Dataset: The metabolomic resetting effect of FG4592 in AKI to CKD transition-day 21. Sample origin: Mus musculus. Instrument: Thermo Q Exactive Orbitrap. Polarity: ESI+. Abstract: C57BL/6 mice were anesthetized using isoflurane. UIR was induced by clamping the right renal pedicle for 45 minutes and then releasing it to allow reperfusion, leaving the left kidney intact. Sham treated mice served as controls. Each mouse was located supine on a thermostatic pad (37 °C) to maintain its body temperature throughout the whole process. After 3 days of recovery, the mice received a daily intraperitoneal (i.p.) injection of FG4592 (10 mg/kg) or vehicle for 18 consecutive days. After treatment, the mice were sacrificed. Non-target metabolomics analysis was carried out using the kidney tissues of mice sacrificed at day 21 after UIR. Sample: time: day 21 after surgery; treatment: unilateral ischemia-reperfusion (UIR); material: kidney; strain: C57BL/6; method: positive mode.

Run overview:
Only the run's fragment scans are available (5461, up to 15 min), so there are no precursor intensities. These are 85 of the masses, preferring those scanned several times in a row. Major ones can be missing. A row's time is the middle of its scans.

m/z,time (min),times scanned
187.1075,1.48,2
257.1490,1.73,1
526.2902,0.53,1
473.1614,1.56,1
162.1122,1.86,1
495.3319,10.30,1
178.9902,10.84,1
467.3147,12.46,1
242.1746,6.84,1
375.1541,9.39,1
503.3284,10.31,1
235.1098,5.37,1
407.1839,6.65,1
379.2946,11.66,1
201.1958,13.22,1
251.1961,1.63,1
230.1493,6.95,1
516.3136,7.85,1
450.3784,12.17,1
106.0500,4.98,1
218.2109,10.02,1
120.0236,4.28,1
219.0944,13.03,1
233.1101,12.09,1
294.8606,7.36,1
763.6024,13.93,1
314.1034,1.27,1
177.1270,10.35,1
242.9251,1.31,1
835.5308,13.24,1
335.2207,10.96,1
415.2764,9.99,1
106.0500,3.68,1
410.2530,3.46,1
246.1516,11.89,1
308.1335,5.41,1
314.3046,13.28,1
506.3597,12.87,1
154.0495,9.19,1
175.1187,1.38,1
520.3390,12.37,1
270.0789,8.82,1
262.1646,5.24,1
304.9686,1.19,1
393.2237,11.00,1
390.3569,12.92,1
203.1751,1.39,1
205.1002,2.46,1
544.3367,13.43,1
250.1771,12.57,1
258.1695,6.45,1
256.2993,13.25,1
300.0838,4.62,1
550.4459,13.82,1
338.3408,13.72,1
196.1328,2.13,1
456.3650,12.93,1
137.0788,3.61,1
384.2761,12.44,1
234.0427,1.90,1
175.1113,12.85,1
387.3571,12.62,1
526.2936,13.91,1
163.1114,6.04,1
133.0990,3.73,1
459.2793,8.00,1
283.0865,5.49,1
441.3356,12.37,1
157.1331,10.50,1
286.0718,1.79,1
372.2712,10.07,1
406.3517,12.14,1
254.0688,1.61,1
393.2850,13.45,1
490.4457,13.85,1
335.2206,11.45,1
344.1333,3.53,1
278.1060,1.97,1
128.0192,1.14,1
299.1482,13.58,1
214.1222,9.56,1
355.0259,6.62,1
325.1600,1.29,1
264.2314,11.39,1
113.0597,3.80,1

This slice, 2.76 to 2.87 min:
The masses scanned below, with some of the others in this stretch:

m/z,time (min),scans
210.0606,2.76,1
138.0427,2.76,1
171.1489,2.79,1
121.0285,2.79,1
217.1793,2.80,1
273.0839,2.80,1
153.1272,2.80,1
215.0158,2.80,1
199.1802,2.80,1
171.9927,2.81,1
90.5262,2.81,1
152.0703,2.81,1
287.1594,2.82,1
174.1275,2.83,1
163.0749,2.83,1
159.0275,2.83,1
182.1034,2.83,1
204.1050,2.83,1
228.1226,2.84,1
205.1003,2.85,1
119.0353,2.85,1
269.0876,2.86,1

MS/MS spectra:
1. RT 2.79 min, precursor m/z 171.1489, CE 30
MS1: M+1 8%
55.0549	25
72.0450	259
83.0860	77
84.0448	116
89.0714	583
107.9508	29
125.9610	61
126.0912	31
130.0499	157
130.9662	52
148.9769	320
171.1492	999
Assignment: Ion formula probably C9H19N2O+.
Possible structures for C9H18N2O [M+H]+ (probability):
- 3-Cyclohexyl-1,1-dimethylurea, CN(C)C(=O)NC1CCCCC1, p=0.40
- other, p=0.60
Fragment ions:
- 55.0549: C4H7+
- 72.0450: C3H6NO+ (C6H13N lost)
- 83.0860: C6H11+ (C3H8N2O lost)
- 84.0448: C4H6NO+ (C5H13N lost)
- 89.0714: C3H9N2O+ (C6H10 lost)
- 126.0912: C7H12NO+ (C2H7N lost)
- 171.1492: precursor

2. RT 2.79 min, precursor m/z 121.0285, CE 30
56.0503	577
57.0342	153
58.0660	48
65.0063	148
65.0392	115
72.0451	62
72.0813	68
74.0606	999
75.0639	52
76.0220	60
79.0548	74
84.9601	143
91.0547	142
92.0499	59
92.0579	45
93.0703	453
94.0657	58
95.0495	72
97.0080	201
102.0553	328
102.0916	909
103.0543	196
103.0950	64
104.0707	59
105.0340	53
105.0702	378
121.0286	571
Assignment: Ion formula probably C7H5O2+. This spectrum alone may not be enough to confirm it. Some main peaks are unassigned, so the spectrum may be mixed. The spectrum may be mixed.

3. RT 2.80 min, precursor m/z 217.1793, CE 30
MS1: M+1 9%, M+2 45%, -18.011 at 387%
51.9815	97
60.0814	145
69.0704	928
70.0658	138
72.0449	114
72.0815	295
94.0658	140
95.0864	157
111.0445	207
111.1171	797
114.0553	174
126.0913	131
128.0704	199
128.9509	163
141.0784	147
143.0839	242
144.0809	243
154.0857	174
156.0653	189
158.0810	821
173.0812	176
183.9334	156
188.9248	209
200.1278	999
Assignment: Fragments with one fitting formula: 111.1171 C8H15+, 69.0704 C5H9+.

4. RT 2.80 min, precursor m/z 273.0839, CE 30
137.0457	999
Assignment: [2M+H]+ of C5H4N4O; best candidate, uncertain: Hypoxanthine, Oc1ncnc2nc[nH]c12. This ion alone may not settle the call.
Fragment ions:
- 137.0457: C5H5N4O+

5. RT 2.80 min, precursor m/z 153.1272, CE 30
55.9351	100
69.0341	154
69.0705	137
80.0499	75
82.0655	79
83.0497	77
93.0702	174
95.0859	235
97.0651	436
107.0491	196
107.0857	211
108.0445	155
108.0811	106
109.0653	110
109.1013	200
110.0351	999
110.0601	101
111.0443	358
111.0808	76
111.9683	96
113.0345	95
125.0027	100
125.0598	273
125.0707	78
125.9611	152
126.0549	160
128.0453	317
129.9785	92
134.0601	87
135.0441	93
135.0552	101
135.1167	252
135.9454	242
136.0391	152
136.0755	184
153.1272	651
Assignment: The ion is C10H17O+. The spectrum may be mixed.

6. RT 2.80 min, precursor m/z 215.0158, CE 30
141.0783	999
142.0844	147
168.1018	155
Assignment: The ion is C6H8NaO7+. This ion alone may not settle the call. Some main peaks are unassigned, so the spectrum may be mixed. The spectrum may be mixed.

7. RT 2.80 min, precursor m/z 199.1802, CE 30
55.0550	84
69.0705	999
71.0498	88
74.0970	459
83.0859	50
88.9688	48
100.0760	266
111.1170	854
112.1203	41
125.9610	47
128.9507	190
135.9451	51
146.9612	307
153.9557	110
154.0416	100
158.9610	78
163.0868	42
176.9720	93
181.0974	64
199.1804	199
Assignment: Likely formula C11H22N2O ([M+H]+, ion C11H23N2O+). The spectrum may be mixed.
Fragment ions:
- 55.0550: C4H7+
- 69.0705: C5H9+
- 71.0498: C4H7O+
- 74.0970: C4H12N+
- 83.0859: C6H11+
- 100.0760: C5H10NO+ (C6H13N lost)
- 111.1170: C8H15+ (C3H8N2O lost)
- 199.1804: precursor

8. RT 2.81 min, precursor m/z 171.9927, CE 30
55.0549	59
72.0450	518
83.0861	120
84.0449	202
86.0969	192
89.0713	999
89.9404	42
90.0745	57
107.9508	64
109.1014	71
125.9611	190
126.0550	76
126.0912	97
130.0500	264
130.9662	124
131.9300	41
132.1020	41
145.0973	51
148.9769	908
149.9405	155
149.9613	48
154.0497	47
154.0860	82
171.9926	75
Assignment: Not annotated. The spectrum may be mixed.

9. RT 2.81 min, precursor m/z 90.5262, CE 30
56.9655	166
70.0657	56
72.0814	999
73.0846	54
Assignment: No confident match or formula. The spectrum may be mixed.

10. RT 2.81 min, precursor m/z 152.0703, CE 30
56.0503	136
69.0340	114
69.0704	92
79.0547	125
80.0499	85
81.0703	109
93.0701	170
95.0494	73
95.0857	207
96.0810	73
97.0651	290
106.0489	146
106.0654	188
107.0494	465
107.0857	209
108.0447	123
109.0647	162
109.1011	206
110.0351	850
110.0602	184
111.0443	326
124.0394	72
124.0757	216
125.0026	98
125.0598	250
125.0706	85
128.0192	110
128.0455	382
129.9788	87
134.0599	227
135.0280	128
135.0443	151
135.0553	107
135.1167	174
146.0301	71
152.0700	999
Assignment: The ion is C8H10NO2+. The spectrum may be mixed.
Fragment ions:
- 56.0503: C3H6N+ (C5H4O2 lost)
- 69.0340: C4H5O+ (C4H5NO lost)
- 69.0704: C5H9+ (C3HNO2 lost)
- 79.0547: C6H7+ (C2H3NO2 lost)
- 80.0499: C5H6N+ (C3H4O2 lost)
- 81.0703: C6H9+ (C2HNO2 lost)
- 93.0701: C7H9+ (CHNO2 lost)
- 95.0494: C6H7O+ (C2H3NO lost)
- 96.0810: C6H10N+ (C2O2 lost)
- 97.0651: C6H9O+ (C2HNO lost)
- 106.0654: C7H8N+ (CH2O2 lost)
- 107.0494: C7H7O+ (CH3NO lost)
- 108.0447: C6H6NO+ (C2H4O lost)
- 109.0647: C7H9O+ (HNCO lost)
- 110.0602: C6H8NO+ (C2H2O lost)
- 111.0443: C6H7O2+ (C2H3N lost)
- 124.0394: C6H6NO2+ (C2H4 lost)
- 124.0757: C7H10NO+ (CO lost)
- 125.0598: C7H9O2+ (HCN lost)
- 134.0599: C8H8NO+ (H2O lost)
- 135.0443: C8H7O2+ (NH3 lost)
- 152.0700: precursor

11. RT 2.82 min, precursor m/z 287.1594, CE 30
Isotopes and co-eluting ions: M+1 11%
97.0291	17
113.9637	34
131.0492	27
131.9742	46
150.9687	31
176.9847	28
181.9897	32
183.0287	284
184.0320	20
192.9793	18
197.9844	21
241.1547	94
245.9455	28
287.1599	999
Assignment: Ion formula probably C13H23N2O5+. This ion alone may not settle the call.

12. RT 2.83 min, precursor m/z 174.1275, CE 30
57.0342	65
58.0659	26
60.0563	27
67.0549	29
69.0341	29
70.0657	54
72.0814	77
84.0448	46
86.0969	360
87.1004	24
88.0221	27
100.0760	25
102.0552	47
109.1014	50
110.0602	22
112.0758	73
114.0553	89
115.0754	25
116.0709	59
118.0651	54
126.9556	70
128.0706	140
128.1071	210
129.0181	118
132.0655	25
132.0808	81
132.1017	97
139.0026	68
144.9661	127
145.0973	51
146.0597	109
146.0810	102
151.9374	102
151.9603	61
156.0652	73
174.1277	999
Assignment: Ion formula probably C12H16N+. The spectrum may be mixed.

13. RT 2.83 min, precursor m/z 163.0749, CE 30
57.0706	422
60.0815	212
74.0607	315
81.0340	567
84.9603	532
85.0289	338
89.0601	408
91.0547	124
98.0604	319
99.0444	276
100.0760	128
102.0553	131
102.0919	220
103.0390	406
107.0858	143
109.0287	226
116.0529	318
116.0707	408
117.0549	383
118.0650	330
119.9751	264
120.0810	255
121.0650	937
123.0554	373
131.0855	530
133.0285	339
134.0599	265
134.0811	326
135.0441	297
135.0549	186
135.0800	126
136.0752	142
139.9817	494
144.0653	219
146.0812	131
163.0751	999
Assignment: Precursor loses C2H4 to 135.0441, C2H2O to 121.0650, C6H6 to 85.0289. Fragments with one fitting formula: 134.0599 C8H8NO+, 131.0855 C10H11+, 123.0554 C6H7N2O+, 121.0650 C8H9O+, 118.0650 C8H8N+, 109.0287 C6H5O2+, 107.0858 C8H11+, 102.0919 C5H12NO+, 100.0760 C5H10NO+, 99.0444 C5H7O2+, 91.0547 C7H7+, 89.0601 C4H9O2+, 85.0289 C4H5O2+, 81.0340 C5H5O+. The spectrum may be mixed.

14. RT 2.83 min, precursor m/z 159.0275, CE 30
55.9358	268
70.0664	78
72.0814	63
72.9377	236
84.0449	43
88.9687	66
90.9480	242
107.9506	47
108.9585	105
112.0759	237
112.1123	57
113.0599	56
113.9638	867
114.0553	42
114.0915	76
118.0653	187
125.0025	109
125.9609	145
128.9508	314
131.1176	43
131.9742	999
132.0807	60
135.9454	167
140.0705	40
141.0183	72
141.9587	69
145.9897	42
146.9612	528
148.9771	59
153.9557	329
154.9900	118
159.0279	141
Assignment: Elutes with scan 4, and the two masses fit one molecule, C5H4N4O, as [2M+H]+ there and [M+Na]+ here. Going by this scan only: Likely inorganic or metal-containing ion. The spectrum may be mixed.

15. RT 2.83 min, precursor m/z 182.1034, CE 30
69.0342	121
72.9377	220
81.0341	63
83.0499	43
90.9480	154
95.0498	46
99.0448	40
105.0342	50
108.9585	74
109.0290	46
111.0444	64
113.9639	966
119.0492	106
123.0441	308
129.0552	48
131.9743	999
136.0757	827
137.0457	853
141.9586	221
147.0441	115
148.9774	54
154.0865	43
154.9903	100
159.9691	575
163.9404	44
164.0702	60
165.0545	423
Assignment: Precursor loses C2H7N to 137.0457. Fragments with one fitting formula: 137.0457 C5H5N4O+, 136.0757 C8H10NO+, 123.0441 C7H7O2+, 111.0444 C6H7O2+. The spectrum may be mixed.

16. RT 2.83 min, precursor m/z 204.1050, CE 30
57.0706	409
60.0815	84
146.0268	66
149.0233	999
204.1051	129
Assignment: Ion formula probably C9H18NO2S+. This spectrum alone may not be enough to confirm it. Some main peaks are unassigned, so the spectrum may be mixed. The spectrum may be mixed.

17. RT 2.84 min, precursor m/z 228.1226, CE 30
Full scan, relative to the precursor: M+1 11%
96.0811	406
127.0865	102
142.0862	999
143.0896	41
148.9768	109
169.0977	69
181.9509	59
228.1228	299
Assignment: Ion formula probably C11H18NO4+.
Fragment ions:
- 96.0811: C6H10N+
- 142.0862: C7H12NO2+ (C4H6O2 lost)
- 228.1228: precursor

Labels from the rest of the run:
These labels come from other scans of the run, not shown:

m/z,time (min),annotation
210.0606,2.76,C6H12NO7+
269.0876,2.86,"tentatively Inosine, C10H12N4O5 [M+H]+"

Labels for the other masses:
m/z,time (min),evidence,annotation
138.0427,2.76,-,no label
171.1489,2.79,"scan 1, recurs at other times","tentatively C9H19N2O+ (perhaps background, or a peak's tail)"
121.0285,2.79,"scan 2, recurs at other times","tentatively C7H5O2+ (the spectrum may be mixed) (perhaps background, or a peak's tail)"
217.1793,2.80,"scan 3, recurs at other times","no label (perhaps background, or a peak's tail)"
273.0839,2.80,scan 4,"tentatively Hypoxanthine, C5H4N4O [2M+H]+"
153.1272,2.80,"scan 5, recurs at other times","probably C10H17O+ (the spectrum may be mixed) (perhaps background, or a peak's tail)"
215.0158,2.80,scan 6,probably C6H8NaO7+ (the spectrum may be mixed)
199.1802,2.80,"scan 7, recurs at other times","probably C11H22N2O [M+H]+ (the spectrum may be mixed) (perhaps background, or a peak's tail)"
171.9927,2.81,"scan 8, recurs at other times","no label (perhaps background, or a peak's tail)"
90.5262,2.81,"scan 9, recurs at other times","no label (perhaps background, or a peak's tail)"
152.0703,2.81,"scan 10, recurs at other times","C8H10NO2+ (the spectrum may be mixed) (perhaps background, or a peak's tail)"
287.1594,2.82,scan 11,tentatively C13H23N2O5+
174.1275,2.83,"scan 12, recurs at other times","tentatively C12H16N+ (the spectrum may be mixed) (perhaps background, or a peak's tail)"
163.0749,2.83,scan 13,no label
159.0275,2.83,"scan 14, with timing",probably [M+Na]+ of the molecule that gives 273.0839 (tentatively Hypoxanthine)
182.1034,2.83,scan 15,no label
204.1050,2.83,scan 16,tentatively C9H18NO2S+ (the spectrum may be mixed)
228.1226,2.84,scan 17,tentatively C11H18NO4+
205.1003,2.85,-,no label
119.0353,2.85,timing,probably [M+H-H2O]+ of the molecule that gives 273.0839 (tentatively Hypoxanthine)

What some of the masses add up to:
- At 2.80 min, 3 masses probably come from one molecule, tentatively Hypoxanthine (C5H4N4O): 273.0839 [2M+H]+, 159.0275 [M+Na]+ and 119.0353 [M+H-H2O]+.